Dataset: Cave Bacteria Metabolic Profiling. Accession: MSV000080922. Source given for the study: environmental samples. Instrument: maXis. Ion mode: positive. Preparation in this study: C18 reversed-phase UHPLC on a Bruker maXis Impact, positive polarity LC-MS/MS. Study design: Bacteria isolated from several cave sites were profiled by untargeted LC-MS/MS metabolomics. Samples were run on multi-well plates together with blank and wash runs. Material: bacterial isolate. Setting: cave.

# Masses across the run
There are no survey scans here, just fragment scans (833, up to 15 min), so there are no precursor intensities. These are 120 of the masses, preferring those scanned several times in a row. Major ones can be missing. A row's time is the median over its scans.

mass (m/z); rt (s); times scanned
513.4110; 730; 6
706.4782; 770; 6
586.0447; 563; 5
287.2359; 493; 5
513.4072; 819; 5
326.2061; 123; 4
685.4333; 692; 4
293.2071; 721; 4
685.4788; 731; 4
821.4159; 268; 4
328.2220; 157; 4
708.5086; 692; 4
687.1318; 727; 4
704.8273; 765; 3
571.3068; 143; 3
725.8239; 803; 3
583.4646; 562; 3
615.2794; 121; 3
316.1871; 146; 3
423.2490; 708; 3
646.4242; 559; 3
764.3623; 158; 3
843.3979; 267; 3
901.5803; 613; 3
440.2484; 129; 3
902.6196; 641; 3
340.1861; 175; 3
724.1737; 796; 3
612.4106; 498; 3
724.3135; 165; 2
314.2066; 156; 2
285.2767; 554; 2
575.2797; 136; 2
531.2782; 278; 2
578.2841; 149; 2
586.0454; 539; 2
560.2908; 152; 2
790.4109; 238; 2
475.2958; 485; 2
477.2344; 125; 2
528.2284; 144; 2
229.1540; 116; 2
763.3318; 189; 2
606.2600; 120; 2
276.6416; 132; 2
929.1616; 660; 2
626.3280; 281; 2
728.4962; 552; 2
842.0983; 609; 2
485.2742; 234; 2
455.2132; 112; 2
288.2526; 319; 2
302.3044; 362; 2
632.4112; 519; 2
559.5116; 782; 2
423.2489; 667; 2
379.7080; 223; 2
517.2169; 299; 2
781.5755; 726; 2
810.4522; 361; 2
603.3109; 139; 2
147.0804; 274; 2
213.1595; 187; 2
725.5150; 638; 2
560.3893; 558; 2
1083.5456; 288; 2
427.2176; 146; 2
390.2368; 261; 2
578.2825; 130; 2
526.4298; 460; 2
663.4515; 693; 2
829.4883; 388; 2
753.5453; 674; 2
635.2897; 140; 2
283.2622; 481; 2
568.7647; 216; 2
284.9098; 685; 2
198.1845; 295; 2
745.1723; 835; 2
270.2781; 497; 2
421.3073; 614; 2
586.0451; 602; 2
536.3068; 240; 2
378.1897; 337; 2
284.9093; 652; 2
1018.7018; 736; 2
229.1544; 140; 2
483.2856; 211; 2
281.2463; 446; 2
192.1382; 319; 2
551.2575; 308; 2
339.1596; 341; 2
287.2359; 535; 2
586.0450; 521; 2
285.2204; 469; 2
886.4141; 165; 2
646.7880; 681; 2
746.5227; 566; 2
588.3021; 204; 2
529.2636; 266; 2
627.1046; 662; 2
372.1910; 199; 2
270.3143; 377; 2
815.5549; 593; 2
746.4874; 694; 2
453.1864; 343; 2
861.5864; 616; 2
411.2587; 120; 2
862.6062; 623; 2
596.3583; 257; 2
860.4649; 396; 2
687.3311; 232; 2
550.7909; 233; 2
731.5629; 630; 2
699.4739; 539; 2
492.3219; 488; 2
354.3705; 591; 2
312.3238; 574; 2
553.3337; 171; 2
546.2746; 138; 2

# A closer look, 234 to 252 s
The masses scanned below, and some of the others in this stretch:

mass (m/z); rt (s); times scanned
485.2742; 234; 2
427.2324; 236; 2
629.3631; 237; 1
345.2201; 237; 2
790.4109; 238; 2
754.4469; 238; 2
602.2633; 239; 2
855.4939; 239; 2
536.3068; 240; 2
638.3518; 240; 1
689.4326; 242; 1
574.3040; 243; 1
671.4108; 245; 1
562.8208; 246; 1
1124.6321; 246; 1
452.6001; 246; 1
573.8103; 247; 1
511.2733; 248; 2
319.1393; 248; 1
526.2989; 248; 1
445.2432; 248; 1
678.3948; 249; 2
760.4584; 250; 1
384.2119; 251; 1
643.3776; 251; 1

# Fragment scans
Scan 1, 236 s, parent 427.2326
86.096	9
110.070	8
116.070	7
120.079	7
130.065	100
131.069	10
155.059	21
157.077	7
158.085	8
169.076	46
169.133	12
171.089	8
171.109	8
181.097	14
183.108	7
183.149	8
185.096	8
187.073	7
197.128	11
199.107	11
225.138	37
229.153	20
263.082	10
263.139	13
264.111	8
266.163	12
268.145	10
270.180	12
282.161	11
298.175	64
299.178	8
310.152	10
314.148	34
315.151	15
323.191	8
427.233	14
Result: Small ions: 116.070 C5H10NO2+, 86.096 C5H12N+.

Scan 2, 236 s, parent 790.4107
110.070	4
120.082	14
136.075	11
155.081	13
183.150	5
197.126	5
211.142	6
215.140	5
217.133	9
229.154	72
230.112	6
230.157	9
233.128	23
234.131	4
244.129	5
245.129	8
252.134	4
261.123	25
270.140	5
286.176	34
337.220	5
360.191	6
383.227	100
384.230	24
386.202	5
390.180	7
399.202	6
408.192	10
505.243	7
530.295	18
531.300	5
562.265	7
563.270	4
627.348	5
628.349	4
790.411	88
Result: [M+H]+ of C41H55N7O9; probably CCC(C)C(NC(=O)C1CCCN1C(=O)CNC(=O)C1CCCN1C(=O)C(Cc1ccccc1)NC(=O)C1CCCN1C(=O)C(N)Cc1ccc(O)cc1)C(=O)O or a near isomer.
Assigned peaks: 110.070 = C5H8N3+ | 120.082 = C8H10N+ | 136.075 = C8H10NO+ | 155.081 = C7H11N2O2+ | 183.150 = C10H19N2O+ | 197.126 = C5H17N4O4+ | 215.140 = C10H19N2O3+ | 217.133 = C13H17N2O+ | 229.154 = C11H21N2O3+ | 233.128 = C13H17N2O2+ | 245.129 = C14H17N2O2+ | 252.134 = C12H18N3O3+ | 261.123 = C14H17N2O3+ | 270.140 = C7H20N5O6+ | 790.411 = C41H56N7O9+ precursor

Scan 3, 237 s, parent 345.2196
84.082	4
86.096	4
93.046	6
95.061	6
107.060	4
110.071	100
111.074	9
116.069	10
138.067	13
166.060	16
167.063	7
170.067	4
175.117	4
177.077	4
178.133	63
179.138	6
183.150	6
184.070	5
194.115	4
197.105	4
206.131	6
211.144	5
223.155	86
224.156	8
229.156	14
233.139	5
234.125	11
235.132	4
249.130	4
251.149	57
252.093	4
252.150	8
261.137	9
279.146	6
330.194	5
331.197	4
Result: Likely magnesium adduct ion: MgC13H34N2O5Na+.

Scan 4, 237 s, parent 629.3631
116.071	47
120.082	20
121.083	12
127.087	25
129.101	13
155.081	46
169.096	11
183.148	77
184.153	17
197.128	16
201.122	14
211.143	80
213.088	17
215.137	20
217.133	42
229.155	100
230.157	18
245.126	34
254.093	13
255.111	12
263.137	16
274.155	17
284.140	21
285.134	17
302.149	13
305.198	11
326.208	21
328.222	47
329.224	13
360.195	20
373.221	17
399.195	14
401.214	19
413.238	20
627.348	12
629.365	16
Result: [M+H]+ of C32H48N6O7; a weak lead is CCC(C)C(NC(=O)C1CCCN1C(=O)C(Cc1ccccc1)NC(=O)C1CCCN1C(=O)CN)C(=O)NC(C(=O)O)C(C)C or something close to it. Likely class: Polypeptides.
Assigned peaks: 116.071 = C5H10NO2+ | 120.082 = C8H10N+ | 127.087 = C6H11N2O+ | 155.081 = C7H11N2O2+ | 169.096 = C8H13N2O2+ | 197.128 = C10H17N2O2+ | 211.143 = C11H19N2O2+ | 217.133 = C13H17N2O+ | 229.155 = C11H21N2O3+ | 254.093 = C14H12N3O2+ | 274.155 = C15H20N3O2+ | 284.140 = C16H18N3O2+ | 413.238 = C19H33N4O6+ | 629.365 = C32H49N6O7+ precursor
Chance of each structure for C32H48N6O7 [M+H]+: CCC(C)C(NC(=O)C1CCCN1C(=O)C(Cc1ccccc1)NC(=O)C1CCCN1C(=O)CN)C(=O)NC(C(=O)O)C(C)C (0.33) | CC(C)CC(NC(=O)C1CCCN1C(=O)C(Cc1ccccc1)NC(=O)C1CCCN1C(=O)CN)C(=O)NC(C(=O)O)C(C)C (in silico) (0.04) | none of these (0.63)

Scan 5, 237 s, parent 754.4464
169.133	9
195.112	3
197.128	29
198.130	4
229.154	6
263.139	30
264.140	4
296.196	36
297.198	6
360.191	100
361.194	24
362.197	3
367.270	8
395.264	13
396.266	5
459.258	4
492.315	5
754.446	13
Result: C39H60N7O8+; most likely C39H59N7O8 as [M+H]+. No structure assigned. Likely class: Polypeptides.
Assigned peaks: 169.133 = C9H17N2O+ | 197.128 = C10H17N2O2+ | 229.154 = C11H21N2O3+ | 263.139 = C14H19N2O3+ | 754.446 = C39H60N7O8+ precursor
Chance of each structure for C39H59N7O8 [M+H]+: CC(C)C(N)C(=O)N1CCCC1C(=O)NC(C(=O)NC(C(=O)N1CCCC1C(=O)N1CCCC1C(=O)NC(Cc1ccccc1)C(=O)O)C(C)C)C(C)C (in silico) (0.12) | none of these (0.88)

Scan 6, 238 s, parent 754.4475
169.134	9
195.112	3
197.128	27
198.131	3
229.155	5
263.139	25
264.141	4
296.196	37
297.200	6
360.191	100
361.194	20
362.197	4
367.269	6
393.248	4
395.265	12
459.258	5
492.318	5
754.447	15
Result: C39H60N7O8+; most likely C39H59N7O8 as [M+H]+. No structure assigned. Likely class: Polypeptides.
Assigned peaks: 169.134 = C9H17N2O+ | 197.128 = C10H17N2O2+ | 229.155 = C11H21N2O3+ | 263.139 = C14H19N2O3+ | 754.447 = C39H60N7O8+ precursor
Chance of each structure for C39H59N7O8 [M+H]+: CC(C)C(N)C(=O)N1CCCC1C(=O)NC(C(=O)NC(C(=O)N1CCCC1C(=O)N1CCCC1C(=O)NC(Cc1ccccc1)C(=O)O)C(C)C)C(C)C (in silico) (0.12) | none of these (0.88)

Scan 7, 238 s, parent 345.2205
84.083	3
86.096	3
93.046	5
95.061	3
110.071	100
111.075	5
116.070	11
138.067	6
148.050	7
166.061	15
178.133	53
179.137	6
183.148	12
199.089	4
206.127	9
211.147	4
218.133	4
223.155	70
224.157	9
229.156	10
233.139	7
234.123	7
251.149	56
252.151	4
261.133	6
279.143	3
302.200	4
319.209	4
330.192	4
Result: Likely magnesium adduct ion: MgC13H34N2O5Na+.

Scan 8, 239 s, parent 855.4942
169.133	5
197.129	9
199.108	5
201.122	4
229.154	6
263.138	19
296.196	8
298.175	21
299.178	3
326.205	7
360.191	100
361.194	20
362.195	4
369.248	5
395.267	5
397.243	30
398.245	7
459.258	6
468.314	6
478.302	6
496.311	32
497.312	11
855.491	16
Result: [M+H]+ of C43H66N8O10; a weak lead is CC(C)C(NC(=O)C(NC(=O)C1CCCN1C(=O)C(N)C(C)O)C(C)C)C(=O)NC(C(=O)N1CCCC1C(=O)N1CCCC1C(=O)NC(Cc1ccccc1)C(=O)O)C(C)C or something close to it.
Assigned peaks: 169.133 = C9H17N2O+ | 197.129 = C10H17N2O2+ | 199.108 = C9H15N2O3+ | 855.491 = C43H67N8O10+ precursor

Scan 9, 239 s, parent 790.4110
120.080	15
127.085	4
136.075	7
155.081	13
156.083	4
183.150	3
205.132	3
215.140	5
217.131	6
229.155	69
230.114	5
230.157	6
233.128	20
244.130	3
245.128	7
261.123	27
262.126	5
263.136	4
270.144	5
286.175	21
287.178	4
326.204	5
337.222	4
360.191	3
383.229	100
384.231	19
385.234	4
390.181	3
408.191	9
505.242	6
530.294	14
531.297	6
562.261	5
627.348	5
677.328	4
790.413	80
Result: [M+H]+ of C41H55N7O9; probably CCC(C)C(NC(=O)C1CCCN1C(=O)CNC(=O)C1CCCN1C(=O)C(Cc1ccccc1)NC(=O)C1CCCN1C(=O)C(N)Cc1ccc(O)cc1)C(=O)O or a near isomer.
Assigned peaks: 120.080 = C8H10N+ | 136.075 = C8H10NO+ | 155.081 = C7H11N2O2+ | 215.140 = C10H19N2O3+ | 217.131 = C8H17N4O3+ | 229.155 = C11H21N2O3+ | 233.128 = C13H17N2O2+ | 261.123 = C14H17N2O3+ | 790.413 = C41H56N7O9+ precursor

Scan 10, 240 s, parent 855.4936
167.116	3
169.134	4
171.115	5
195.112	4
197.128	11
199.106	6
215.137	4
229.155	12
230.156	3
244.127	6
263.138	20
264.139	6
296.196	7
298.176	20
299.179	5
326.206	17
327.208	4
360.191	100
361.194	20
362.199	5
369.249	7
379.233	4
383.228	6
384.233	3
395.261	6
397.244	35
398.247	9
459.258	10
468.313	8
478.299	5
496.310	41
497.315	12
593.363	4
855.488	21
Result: [M+H]+ of C43H66N8O10; a weak lead is CC(C)C(NC(=O)C(NC(=O)C1CCCN1C(=O)C(N)C(C)O)C(C)C)C(=O)NC(C(=O)N1CCCC1C(=O)N1CCCC1C(=O)NC(Cc1ccccc1)C(=O)O)C(C)C or something close to it. Likely class: Polypeptides.
Assigned peaks: 171.115 = C8H15N2O2+ | 855.488 = C43H67N8O10+ precursor

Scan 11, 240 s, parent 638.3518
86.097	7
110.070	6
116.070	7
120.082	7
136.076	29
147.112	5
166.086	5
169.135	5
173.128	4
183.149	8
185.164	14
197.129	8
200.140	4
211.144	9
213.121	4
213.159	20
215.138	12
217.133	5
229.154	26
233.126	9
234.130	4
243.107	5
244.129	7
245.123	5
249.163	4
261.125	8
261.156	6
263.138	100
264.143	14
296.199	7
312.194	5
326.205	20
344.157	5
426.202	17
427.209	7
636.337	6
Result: Small ions: 116.070 C5H10NO2+, 86.097 C5H12N+.

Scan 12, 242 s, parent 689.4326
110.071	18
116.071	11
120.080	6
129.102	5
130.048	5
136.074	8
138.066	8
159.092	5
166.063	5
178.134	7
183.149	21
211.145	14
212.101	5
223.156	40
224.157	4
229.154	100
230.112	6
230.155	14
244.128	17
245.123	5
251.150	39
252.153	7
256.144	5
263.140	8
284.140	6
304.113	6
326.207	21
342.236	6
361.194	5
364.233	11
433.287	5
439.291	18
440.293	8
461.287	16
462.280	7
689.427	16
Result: C34H57N8O7+; most likely C34H56N8O7 as [M+H]+. No structure assigned.
Assigned peaks: 110.071 = C5H8N3+ | 116.071 = C5H10NO2+ | 120.080 = C8H10N+ | 129.102 = C6H13N2O+ | 138.066 = C6H8N3O+ | 159.092 = C10H11N2+ | 178.134 = C10H16N3+ | 183.149 = C10H19N2O+ | 211.145 = C11H19N2O2+ | 263.140 = C14H19N2O3+ | 689.427 = C34H57N8O7+ precursor
Chance of each structure for C34H56N8O7 [M+H]+: CC(C)CC(NC(=O)C1CCCN1C(=O)C(CC(C)C)NC(=O)C1CCCN1C(=O)C(CC(C)C)NC(=O)C(N)Cc1cnc[nH]1)C(=O)O (0.28) | none of these (0.72)

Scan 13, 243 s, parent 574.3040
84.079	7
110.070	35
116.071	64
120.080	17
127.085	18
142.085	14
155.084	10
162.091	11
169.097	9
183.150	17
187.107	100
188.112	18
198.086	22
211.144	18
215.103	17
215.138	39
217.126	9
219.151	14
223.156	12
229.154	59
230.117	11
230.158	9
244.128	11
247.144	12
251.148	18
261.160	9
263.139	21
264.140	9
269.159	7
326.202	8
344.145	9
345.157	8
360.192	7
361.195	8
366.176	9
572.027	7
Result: Small ions: 116.071 C5H10NO2+, 84.079 C5H10N+.

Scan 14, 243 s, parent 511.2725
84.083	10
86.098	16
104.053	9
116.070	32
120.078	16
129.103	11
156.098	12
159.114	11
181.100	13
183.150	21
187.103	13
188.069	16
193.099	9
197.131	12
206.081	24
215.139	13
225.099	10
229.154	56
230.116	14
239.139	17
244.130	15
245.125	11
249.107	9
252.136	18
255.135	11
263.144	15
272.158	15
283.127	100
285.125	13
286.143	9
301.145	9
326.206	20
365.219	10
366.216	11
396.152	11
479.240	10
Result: Ion formula probably C24H39N4O8+. A better scan would help confirm this.
Assigned peaks: 86.098 = C5H12N+ | 116.070 = C5H10NO2+ | 129.103 = C6H13N2O+ | 159.114 = C7H15N2O2+ | 181.100 = C14H13+ | 183.150 = C10H19N2O+ | 206.081 = C11H12NO3+ | 215.139 = C10H19N2O3+ | 229.154 = C11H21N2O3+ | 230.116 = C14H16NO2+ | 239.139 = C12H19N2O3+ | 244.130 = C10H18N3O4+ | 245.125 = C9H17N4O4+ | 249.107 = C9H17N2O6+ | 255.135 = C12H19N2O4+ | 263.144 = C19H19O+ | 301.145 = C18H21O4+ | 326.206 = C16H28N3O4+ loss of C8H11NO4 | 365.219 = C18H29N4O4+ loss of C6H10O4

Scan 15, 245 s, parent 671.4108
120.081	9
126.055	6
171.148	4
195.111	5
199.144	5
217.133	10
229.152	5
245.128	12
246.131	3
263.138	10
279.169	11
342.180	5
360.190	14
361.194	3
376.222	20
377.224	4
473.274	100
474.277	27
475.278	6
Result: [M+H]+ of C35H54N6O7; a weak lead is CC(C)CC(NC(=O)C(Cc1ccccc1)NC(=O)C1CCCN1C(=O)C1CCCN1C(=O)C(NC(=O)C(N)C(C)C)C(C)C)C(=O)O or something close to it. Likely class: Polypeptides.
Assigned peaks: 120.081 = C8H10N+ | 126.055 = C6H8NO2+ | 199.144 = C10H19N2O2+ | 217.133 = C13H17N2O+ | 245.128 = C14H17N2O2+

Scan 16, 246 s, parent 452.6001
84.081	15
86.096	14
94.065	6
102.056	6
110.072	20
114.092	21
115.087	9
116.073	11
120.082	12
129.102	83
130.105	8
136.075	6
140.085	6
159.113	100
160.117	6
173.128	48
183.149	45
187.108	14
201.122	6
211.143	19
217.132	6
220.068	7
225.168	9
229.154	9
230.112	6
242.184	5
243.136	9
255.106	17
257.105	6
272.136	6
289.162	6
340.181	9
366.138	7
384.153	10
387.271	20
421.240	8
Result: Small ions: 115.087 C5H11N2O+, 102.056 C4H8NO2+, 86.096 C5H12N+, 84.081 C5H10N+.

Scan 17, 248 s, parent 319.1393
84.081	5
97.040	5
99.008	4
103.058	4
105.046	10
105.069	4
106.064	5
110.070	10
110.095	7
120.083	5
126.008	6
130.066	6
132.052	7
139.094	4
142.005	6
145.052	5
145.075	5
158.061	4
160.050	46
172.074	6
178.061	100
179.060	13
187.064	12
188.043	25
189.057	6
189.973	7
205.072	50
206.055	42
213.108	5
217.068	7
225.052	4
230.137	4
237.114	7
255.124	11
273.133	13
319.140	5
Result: C15H19N4O4+; most likely C15H18N4O4 as [M+H]+. No structure assigned. Likely class: Carboxylic acids and derivatives. A better scan would help confirm this.
Assigned peaks: 84.081 = C5H10N+ | 97.040 = C4H5N2O+ | 105.046 = C6H5N2+ | 105.069 = C8H9+ | 106.064 = C7H8N+ | 110.070 = C5H8N3+ | 110.095 = C7H12N+ | 120.083 = C8H10N+ loss of C7H9N3O4 | 130.066 = C9H8N+ loss of C6H11N3O4 | 145.075 = C9H9N2+ loss of C6H10N2O4 | 158.061 = C10H8NO+ loss of C5H11N3O3 | 160.050 = C8H6N3O+ loss of C7H13NO3 | 178.061 = C8H8N3O2+ loss of C7H11NO2 | 179.060 = C12H7N2+ | 189.057 = C11H9O3+ loss of C4H10N4O | 205.072 = C9H9N4O2+ loss of C6H10O2 | 206.055 = C9H8N3O3+ loss of C6H11NO | 255.124 = C14H15N4O+ loss of CH2O2 + H2O | 273.133 = C14H17N4O2+ loss of CH2O2 | 319.140 = C15H19N4O4+ precursor

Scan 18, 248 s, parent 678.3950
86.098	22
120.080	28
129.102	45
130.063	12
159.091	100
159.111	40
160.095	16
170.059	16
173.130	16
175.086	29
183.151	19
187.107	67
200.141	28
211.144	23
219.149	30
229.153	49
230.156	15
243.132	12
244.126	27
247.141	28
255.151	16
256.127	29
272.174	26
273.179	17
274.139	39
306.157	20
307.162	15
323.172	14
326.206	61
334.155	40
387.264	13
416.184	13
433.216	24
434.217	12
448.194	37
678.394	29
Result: Small ions: 86.098 C5H12N+.

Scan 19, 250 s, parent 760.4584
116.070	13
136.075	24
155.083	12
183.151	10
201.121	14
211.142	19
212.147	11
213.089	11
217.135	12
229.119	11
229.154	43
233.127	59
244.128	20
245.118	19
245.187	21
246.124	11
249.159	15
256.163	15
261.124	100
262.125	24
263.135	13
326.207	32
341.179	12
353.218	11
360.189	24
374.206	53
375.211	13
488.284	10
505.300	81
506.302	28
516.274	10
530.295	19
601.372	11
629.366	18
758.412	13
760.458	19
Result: C38H62N7O9+; most likely C38H61N7O9 as [M+H]+. No structure assigned.
Assigned peaks: 116.070 = C5H10NO2+ | 136.075 = C8H10NO+ | 155.083 = C7H11N2O2+ | 183.151 = C10H19N2O+ | 217.135 = C13H17N2O+ | 229.154 = C11H21N2O3+ | 245.187 = C12H25N2O3+ | 246.124 = C13H16N3O2+ | 261.124 = C14H17N2O3+ | 263.135 = C9H19N4O5+ | 760.458 = C38H62N7O9+ precursor

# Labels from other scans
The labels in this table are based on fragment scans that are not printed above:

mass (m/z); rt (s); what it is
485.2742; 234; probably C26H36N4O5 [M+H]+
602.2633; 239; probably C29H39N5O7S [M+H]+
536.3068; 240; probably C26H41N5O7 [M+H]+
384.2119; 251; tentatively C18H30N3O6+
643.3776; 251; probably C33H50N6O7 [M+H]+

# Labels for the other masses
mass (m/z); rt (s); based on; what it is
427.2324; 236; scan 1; not assigned
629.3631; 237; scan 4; tentatively CCC(C)C(NC(=O)C1CCCN1C(=O)C(Cc1ccccc1)NC(=O)C1CCCN1C(=O)CN)C(=O)NC(C(=O)O)C(C)C or an isomer, C32H48N6O7 [M+H]+
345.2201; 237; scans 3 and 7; probably a magnesium adduct ion
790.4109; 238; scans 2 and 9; likely CCC(C)C(NC(=O)C1CCCN1C(=O)CNC(=O)C1CCCN1C(=O)C(Cc1ccccc1)NC(=O)C1CCCN1C(=O)C(N)Cc1ccc(O)cc1)C(=O)O or an isomer, C41H55N7O9 [M+H]+
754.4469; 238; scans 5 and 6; probably C39H59N7O8 [M+H]+
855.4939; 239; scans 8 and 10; tentatively CC(C)C(NC(=O)C(NC(=O)C1CCCN1C(=O)C(N)C(C)O)C(C)C)C(=O)NC(C(=O)N1CCCC1C(=O)N1CCCC1C(=O)NC(Cc1ccccc1)C(=O)O)C(C)C or an isomer, C43H66N8O10 [M+H]+
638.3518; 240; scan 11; not assigned
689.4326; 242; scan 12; probably C34H56N8O7 [M+H]+
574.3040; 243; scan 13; not assigned
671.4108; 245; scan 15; tentatively CC(C)CC(NC(=O)C(Cc1ccccc1)NC(=O)C1CCCN1C(=O)C1CCCN1C(=O)C(NC(=O)C(N)C(C)C)C(C)C)C(=O)O or an isomer, C35H54N6O7 [M+H]+
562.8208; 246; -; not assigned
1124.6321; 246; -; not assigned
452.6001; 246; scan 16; not assigned
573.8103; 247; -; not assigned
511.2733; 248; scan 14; tentatively C24H39N4O8+
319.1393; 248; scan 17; probably C15H18N4O4 [M+H]+
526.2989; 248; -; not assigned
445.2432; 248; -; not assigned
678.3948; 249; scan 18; not assigned
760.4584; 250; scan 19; probably C38H61N7O9 [M+H]+